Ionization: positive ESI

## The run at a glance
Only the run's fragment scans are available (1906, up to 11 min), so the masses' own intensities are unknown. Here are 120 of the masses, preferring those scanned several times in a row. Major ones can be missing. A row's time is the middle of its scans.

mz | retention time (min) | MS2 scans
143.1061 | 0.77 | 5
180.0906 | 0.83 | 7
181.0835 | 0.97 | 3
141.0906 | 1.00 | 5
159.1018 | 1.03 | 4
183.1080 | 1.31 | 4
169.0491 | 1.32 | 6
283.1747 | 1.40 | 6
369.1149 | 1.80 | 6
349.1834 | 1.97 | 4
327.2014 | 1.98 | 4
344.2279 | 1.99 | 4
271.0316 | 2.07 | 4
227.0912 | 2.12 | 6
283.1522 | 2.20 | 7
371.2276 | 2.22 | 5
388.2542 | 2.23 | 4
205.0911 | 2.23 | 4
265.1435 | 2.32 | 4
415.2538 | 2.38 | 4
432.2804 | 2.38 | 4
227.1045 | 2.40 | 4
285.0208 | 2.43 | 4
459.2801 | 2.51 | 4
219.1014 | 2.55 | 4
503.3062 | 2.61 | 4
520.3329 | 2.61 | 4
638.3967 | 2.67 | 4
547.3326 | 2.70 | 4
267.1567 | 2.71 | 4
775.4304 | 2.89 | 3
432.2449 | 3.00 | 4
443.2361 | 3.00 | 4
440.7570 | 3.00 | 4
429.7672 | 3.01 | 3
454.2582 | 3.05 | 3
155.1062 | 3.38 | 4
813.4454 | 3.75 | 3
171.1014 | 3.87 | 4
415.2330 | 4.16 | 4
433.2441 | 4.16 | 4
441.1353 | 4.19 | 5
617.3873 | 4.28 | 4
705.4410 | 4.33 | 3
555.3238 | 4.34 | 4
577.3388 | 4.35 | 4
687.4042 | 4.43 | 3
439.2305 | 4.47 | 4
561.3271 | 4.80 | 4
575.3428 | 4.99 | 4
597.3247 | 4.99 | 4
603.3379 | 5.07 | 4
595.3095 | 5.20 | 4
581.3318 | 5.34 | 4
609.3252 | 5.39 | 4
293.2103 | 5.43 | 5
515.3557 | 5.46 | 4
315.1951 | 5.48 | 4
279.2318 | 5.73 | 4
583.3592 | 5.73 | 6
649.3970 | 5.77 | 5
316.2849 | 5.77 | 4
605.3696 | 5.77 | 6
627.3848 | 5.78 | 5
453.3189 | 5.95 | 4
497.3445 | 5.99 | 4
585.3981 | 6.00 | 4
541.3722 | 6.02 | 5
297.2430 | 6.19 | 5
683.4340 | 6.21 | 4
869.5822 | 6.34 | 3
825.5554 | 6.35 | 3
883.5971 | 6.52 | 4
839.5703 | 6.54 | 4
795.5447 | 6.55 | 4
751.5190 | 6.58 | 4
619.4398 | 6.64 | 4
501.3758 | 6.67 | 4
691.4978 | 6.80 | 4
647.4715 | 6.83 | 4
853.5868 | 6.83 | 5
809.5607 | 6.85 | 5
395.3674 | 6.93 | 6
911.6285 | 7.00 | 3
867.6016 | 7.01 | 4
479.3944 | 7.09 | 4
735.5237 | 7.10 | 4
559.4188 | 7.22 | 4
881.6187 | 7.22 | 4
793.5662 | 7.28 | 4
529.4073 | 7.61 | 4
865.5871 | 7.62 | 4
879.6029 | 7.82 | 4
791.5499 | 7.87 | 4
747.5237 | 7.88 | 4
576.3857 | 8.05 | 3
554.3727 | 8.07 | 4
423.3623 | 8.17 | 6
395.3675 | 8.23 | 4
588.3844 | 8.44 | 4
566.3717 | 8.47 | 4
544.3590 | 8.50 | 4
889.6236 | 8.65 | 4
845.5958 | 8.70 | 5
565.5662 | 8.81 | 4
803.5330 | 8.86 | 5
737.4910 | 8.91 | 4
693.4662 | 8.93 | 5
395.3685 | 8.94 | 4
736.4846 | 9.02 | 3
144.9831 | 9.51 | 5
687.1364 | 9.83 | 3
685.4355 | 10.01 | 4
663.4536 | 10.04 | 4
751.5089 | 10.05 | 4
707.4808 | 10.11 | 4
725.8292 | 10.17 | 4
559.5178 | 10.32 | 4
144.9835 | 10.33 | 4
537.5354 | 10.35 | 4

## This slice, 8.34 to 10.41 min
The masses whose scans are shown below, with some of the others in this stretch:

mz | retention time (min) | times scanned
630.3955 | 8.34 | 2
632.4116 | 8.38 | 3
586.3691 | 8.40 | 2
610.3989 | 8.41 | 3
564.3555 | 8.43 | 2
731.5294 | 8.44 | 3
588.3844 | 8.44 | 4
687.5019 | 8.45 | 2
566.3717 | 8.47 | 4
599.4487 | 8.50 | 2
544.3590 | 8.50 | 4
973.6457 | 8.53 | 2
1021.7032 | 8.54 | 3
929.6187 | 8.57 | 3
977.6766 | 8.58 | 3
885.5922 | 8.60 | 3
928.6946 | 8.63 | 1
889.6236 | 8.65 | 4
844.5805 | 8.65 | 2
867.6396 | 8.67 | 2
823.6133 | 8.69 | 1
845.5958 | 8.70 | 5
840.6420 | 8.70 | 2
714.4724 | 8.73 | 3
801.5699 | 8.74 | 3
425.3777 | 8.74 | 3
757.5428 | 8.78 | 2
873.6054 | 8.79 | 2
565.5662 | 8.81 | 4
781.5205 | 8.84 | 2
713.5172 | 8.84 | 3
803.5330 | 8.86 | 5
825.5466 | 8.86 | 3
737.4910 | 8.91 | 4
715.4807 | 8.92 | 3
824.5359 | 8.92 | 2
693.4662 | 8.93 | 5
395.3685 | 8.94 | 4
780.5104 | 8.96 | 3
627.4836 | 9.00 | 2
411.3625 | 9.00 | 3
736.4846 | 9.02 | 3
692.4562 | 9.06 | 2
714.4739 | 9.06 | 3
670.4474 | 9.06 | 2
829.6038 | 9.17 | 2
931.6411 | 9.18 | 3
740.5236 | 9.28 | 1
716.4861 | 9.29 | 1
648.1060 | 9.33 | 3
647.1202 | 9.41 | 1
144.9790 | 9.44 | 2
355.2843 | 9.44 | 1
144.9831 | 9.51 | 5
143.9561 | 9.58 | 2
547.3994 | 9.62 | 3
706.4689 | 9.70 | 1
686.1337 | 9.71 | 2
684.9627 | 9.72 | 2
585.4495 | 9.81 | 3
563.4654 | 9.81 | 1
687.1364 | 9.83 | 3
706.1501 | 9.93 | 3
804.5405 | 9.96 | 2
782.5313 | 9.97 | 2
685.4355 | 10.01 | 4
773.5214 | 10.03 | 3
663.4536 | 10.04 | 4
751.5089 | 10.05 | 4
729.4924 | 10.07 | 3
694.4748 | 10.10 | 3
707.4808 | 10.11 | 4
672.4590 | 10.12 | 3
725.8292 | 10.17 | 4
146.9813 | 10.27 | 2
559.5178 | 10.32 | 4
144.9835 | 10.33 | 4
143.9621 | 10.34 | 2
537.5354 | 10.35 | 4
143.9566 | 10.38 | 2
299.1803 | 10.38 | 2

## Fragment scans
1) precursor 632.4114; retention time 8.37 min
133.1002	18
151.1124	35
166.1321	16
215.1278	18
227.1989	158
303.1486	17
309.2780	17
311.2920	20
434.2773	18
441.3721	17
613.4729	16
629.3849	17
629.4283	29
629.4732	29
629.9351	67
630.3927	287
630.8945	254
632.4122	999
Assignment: By mass alone: 133.1002 C10H13+.

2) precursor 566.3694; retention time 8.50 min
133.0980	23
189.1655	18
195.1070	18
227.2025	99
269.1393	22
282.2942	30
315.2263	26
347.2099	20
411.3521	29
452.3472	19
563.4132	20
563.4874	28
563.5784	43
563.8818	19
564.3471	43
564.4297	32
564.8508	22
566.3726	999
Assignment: Unassigned.

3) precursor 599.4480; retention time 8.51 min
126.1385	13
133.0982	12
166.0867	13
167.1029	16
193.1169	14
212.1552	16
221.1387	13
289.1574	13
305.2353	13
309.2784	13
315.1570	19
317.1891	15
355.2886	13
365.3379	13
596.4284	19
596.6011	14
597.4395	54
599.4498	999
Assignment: By mass alone: 166.0867 C9H12NO2+.

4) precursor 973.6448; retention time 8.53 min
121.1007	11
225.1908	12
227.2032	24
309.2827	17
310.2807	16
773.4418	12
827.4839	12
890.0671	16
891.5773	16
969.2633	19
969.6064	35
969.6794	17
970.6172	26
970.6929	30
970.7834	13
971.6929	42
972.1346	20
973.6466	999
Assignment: By mass alone: 121.1007 C9H13+.

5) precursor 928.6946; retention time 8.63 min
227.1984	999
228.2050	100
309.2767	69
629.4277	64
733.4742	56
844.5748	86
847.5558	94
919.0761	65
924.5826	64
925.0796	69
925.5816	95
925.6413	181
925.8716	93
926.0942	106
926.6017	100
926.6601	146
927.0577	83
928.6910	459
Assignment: Ion formula probably C48H98NO15+. This scan alone may not settle the call.

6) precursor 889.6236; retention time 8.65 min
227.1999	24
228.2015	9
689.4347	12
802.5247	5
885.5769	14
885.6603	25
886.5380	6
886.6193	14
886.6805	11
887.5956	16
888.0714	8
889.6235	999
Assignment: Ion formula probably C46H90NaO14+. This scan alone may not settle the call.

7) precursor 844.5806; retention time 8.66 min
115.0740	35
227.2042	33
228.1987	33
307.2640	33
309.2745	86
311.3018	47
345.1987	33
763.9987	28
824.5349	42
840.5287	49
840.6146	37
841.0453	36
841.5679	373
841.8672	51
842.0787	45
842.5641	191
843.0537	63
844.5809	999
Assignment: Ion formula probably C47H84NNaO8P+. Another ion of the same compound would help confirm this.

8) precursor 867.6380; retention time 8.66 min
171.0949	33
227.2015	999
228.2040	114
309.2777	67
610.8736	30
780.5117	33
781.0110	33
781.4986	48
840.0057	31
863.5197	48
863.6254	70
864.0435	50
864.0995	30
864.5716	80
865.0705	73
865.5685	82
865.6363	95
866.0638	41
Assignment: Ion formula probably C46H91O14+. Another ion of the same compound would help confirm this.

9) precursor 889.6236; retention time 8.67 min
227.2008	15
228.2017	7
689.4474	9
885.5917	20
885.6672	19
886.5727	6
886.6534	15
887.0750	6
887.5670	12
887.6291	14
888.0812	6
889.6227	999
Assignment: Ion formula probably C46H90NaO14+. This scan alone may not settle the call.

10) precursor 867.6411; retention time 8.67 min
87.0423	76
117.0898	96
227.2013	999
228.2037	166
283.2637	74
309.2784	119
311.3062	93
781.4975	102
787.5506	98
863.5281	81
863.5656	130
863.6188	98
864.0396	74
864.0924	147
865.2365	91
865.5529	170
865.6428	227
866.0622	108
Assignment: Ion formula probably C46H91O14+. Another ion of the same compound would help confirm this.

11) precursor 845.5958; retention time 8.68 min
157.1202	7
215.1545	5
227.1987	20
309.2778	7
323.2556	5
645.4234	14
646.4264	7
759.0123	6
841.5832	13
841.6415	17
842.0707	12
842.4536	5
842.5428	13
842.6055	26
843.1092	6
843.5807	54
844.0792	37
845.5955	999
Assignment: Ion formula probably C44H86NaO13+.

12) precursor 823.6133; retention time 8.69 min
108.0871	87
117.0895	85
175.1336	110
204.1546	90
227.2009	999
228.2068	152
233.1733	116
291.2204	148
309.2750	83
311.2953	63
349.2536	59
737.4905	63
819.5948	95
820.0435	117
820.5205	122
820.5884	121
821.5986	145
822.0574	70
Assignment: Ion formula probably C44H87O13+. (p = 0.59).
Fragment ions:
227.2009: C14H27O2+
233.1733: C12H25O4+
311.2953: C20H39O2+
Candidates for C44H86O13 [M+H]+, with the chance of each:
CCCCCCCCCCCC(=O)OCCOCCOCCOCCOCCOCCOCCOCCOCCOCCOC(=O)CCCCCCCCCCC, p=0.20
none of these, p=0.80

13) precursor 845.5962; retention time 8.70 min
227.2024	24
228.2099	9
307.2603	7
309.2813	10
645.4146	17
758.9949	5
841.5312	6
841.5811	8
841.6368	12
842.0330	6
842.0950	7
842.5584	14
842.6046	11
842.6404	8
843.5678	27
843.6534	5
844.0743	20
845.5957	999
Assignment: Ion formula probably C44H86NaO13+. This scan alone may not settle the call.

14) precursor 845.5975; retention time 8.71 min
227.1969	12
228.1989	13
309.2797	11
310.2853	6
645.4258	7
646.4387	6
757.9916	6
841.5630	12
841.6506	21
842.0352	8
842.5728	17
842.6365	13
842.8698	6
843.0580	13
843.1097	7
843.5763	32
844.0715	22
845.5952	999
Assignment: Ion formula probably C44H86NaO13+. This scan alone may not settle the call.

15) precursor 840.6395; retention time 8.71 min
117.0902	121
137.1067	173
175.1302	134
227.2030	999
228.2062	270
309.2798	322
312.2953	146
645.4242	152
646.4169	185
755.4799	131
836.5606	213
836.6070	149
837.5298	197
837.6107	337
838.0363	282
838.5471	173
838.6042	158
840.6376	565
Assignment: Ion formula probably C44H90NO13+. This scan alone may not settle the call.

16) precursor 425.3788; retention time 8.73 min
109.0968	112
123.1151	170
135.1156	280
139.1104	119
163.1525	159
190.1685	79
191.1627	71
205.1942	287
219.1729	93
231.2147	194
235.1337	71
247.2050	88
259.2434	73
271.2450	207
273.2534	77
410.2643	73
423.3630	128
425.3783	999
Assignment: Ion formula probably C30H49O+.

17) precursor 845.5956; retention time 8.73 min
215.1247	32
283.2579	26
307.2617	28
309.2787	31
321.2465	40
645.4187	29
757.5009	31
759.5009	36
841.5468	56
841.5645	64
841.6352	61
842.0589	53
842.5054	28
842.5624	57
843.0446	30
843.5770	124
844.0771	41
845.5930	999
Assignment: Ion formula probably C44H86NaO13+. This scan alone may not settle the call.

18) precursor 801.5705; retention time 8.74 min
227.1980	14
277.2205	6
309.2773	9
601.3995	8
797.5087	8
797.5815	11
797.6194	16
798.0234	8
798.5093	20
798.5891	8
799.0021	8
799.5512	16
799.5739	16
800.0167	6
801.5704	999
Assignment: Ion formula probably C42H82NaO12+. This scan alone may not settle the call.

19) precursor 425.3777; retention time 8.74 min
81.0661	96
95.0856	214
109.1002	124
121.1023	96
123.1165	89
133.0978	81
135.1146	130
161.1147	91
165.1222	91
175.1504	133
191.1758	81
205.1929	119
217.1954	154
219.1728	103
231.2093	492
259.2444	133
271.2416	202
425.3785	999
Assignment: Ion formula C30H49O+; adduct and structure open.

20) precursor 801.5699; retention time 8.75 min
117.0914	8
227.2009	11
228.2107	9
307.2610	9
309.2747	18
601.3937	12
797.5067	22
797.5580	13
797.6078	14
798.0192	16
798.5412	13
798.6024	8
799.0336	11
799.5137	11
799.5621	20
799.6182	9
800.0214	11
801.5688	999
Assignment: Ion formula probably C42H82NaO12+. This scan alone may not settle the call.

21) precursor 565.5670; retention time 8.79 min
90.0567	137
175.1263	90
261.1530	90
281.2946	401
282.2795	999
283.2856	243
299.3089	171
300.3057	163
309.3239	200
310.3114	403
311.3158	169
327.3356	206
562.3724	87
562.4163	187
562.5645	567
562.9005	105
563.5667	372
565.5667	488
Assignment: [M+H]+ of C36H72N2O2; a weak lead is N-[2-(hexadecanoylamino)ethyl]octadecanamide, CCCCCCCCCCCCCCCCCC(=O)NCCNC(=O)CCCCCCCCCCCCCCC or something close to it.

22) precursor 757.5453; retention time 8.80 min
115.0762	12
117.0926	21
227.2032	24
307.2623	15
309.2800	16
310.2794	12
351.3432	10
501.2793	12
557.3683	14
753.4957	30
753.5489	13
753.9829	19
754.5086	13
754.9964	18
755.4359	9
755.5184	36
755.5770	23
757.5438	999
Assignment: Ion formula probably C40H78NaO11+. Another ion of the same compound would help confirm this.

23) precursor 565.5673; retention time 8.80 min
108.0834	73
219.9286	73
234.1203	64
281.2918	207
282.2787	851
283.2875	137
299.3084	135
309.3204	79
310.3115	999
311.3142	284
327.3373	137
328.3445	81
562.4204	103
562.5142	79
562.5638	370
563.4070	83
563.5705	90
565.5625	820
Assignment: Ion formula probably C36H73N2O2+.

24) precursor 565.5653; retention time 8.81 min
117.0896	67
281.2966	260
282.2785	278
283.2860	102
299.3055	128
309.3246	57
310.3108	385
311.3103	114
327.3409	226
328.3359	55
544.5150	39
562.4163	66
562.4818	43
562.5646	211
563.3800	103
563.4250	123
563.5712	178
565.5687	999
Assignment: Ion formula probably C36H73N2O2+.

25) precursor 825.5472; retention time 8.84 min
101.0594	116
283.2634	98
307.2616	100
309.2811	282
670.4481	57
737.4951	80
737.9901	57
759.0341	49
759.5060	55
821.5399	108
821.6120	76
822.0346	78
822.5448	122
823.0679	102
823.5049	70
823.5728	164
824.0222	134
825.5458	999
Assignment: By mass alone: 101.0594 C5H9O2+.

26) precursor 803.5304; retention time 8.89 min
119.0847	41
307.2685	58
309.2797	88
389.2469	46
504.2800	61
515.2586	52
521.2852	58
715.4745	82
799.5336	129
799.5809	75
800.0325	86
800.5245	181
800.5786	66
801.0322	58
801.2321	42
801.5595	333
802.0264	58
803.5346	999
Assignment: By mass alone: 119.0847 C9H11+.

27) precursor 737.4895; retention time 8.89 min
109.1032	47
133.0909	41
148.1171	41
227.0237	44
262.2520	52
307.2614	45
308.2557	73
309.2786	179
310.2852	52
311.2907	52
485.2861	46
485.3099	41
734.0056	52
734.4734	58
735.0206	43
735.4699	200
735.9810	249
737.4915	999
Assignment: No annotation.

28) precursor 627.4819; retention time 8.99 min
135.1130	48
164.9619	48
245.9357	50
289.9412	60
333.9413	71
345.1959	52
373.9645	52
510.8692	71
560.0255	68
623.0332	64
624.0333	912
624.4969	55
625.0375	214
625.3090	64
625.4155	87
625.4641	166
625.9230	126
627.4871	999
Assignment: By mass alone: 135.1130 C5H15N2O2+.

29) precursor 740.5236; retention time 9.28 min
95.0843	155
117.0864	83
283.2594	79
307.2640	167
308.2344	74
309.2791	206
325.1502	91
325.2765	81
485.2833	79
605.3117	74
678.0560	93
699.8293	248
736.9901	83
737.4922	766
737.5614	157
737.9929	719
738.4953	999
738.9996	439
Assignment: Ion formula probably C41H75NO8P+. Much of the strong signal is not assigned to this ion.

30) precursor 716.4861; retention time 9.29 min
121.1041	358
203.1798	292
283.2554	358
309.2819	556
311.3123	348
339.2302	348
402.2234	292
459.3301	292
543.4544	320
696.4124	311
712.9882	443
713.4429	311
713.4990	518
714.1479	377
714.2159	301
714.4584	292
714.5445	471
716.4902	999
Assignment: Ion formula probably C38H71NO9P+. This scan alone may not settle the call.

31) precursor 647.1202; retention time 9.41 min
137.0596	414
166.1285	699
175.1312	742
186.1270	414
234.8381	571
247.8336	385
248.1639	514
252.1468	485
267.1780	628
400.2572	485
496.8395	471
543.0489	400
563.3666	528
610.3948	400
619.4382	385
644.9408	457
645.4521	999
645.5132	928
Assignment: Ion formula probably C27H28NaO17+. This scan alone may not settle the call.

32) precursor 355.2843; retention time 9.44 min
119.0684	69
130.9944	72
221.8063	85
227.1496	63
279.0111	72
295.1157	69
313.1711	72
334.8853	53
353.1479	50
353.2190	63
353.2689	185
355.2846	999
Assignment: Ion formula probably C21H39O4+.

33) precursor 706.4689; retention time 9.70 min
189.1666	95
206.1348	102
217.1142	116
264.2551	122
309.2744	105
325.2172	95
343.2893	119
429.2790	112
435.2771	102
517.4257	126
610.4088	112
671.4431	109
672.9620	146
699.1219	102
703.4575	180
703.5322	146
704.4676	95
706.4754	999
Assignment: Precursor ion composition C36H69NO10P+; no structure assigned.
Fragment ions:
325.2172: C22H29O2+
517.4257: C33H57O4+
610.4088: C30H61NO9P+

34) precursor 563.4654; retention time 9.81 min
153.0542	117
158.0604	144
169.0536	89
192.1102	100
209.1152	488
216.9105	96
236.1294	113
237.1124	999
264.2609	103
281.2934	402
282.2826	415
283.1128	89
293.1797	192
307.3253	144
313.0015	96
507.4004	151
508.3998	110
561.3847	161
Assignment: Mass differences fit C4H8 to 507.4004. By mass alone: 153.0542 C8H9O3+.

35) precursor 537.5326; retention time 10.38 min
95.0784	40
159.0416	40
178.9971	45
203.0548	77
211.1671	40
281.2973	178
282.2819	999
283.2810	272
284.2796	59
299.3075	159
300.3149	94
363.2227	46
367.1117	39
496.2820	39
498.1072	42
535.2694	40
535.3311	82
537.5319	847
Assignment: Ion formula probably C34H69N2O2+. This scan alone may not settle the call.

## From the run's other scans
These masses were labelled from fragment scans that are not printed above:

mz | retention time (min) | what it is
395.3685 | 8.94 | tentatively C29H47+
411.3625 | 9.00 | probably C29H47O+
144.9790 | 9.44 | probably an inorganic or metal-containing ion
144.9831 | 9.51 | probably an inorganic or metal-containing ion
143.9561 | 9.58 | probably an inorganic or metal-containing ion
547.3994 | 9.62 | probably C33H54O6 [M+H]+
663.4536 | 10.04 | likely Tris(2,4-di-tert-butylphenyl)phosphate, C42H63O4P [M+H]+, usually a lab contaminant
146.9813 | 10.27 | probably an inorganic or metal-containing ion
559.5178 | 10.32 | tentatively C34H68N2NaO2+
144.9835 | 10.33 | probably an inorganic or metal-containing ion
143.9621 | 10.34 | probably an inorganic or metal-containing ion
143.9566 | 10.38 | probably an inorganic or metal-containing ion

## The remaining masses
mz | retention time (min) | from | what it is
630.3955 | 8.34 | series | likely a PEG-type polymer or detergent, one of a series with steps of C2H4O
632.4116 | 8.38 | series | likely a PEG-type polymer or detergent, one of a series with steps of C2H4O
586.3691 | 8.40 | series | likely a PEG-type polymer or detergent, one of a series with steps of C2H4O
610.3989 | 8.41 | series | likely a PEG-type polymer or detergent, one of a series with steps of C2H4O
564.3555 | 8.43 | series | likely a PEG-type polymer or detergent, one of a series with steps of C2H4O
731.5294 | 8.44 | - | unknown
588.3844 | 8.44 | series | likely a PEG-type polymer or detergent, one of a series with steps of C2H4O
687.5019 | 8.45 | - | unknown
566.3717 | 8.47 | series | likely a PEG-type polymer or detergent, one of a series with steps of C2H4O
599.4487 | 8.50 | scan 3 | unknown
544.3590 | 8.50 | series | likely a PEG-type polymer or detergent, one of a series with steps of C2H4O
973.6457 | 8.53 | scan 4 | unknown
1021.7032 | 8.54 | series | likely a PEG-type polymer or detergent, one of a series with steps of C2H4O
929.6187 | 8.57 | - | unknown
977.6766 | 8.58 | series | likely a PEG-type polymer or detergent, one of a series with steps of C2H4O
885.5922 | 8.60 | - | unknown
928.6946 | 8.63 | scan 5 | tentatively C48H98NO15+
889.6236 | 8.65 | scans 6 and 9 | tentatively C46H90NaO14+, in a PEG-type series, so probably a contaminant
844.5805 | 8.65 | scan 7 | tentatively C47H84NNaO8P+
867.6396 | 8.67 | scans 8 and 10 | tentatively C46H91O14+
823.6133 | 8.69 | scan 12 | tentatively C44H87O13+
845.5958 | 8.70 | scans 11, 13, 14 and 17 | tentatively C44H86NaO13+, in a PEG-type series, so probably a contaminant
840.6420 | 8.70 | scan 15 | tentatively C44H90NO13+
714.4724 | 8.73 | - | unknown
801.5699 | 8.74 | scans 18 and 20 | tentatively C42H82NaO12+, in a PEG-type series, so probably a contaminant
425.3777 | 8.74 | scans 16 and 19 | tentatively C30H49O+
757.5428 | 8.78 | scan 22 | tentatively C40H78NaO11+, in a PEG-type series, so probably a contaminant
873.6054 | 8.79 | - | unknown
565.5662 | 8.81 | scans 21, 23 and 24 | tentatively N-[2-(hexadecanoylamino)ethyl]octadecanamide or an isomer, C36H72N2O2 [M+H]+, usually a lab contaminant
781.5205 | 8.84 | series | likely a PEG-type polymer or detergent, one of a series with steps of C2H4O
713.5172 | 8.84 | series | likely a PEG-type polymer or detergent, one of a series with steps of C2H4O
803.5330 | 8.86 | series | likely a PEG-type polymer or detergent, one of a series with steps of C2H4O
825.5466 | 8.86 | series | likely a PEG-type polymer or detergent, one of a series with steps of C2H4O
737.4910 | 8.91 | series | likely a PEG-type polymer or detergent, one of a series with steps of C2H4O
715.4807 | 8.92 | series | likely a PEG-type polymer or detergent, one of a series with steps of C2H4O
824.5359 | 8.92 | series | likely a PEG-type polymer or detergent, one of a series with steps of C2H4O
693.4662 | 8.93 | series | likely a PEG-type polymer or detergent, one of a series with steps of C2H4O
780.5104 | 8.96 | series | likely a PEG-type polymer or detergent, one of a series with steps of C2H4O
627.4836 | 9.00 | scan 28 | unknown
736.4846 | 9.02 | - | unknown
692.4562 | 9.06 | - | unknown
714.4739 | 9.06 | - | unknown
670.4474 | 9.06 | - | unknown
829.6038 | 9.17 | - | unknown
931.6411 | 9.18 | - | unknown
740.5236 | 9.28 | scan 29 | tentatively C41H75NO8P+ (the spectrum may be mixed)
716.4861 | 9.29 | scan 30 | tentatively C38H71NO9P+
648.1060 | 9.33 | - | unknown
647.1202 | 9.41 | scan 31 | tentatively C27H28NaO17+
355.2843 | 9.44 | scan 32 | tentatively C21H39O4+
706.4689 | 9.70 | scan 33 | C36H69NO10P+
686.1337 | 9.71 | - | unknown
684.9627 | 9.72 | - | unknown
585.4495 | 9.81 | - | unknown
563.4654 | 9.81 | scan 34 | unknown
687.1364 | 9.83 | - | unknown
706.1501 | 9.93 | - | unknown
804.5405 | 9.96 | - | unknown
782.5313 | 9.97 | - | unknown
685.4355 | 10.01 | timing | probably [M+Na]+ of the molecule that gives 663.4536 (likely Tris(2,4-di-tert-butylphenyl)phosphate), usually a lab contaminant
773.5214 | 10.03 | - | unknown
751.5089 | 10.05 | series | likely a PEG-type polymer or detergent, one of a series with steps of C2H4O
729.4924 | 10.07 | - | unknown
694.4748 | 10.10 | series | likely a PEG-type polymer or detergent, one of a series with steps of C2H4O
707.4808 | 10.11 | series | likely a PEG-type polymer or detergent, one of a series with steps of C2H4O
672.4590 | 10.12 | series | likely a PEG-type polymer or detergent, one of a series with steps of C2H4O
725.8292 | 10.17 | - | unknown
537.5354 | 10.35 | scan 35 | tentatively C34H69N2O2+
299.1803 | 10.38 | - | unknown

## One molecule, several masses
- At 10.04 min, 2 masses probably come from one molecule, likely Tris(2,4-di-tert-butylphenyl)phosphate (C42H63O4P), usually a lab contaminant: 663.4536 [M+H]+ and 685.4355 [M+Na]+.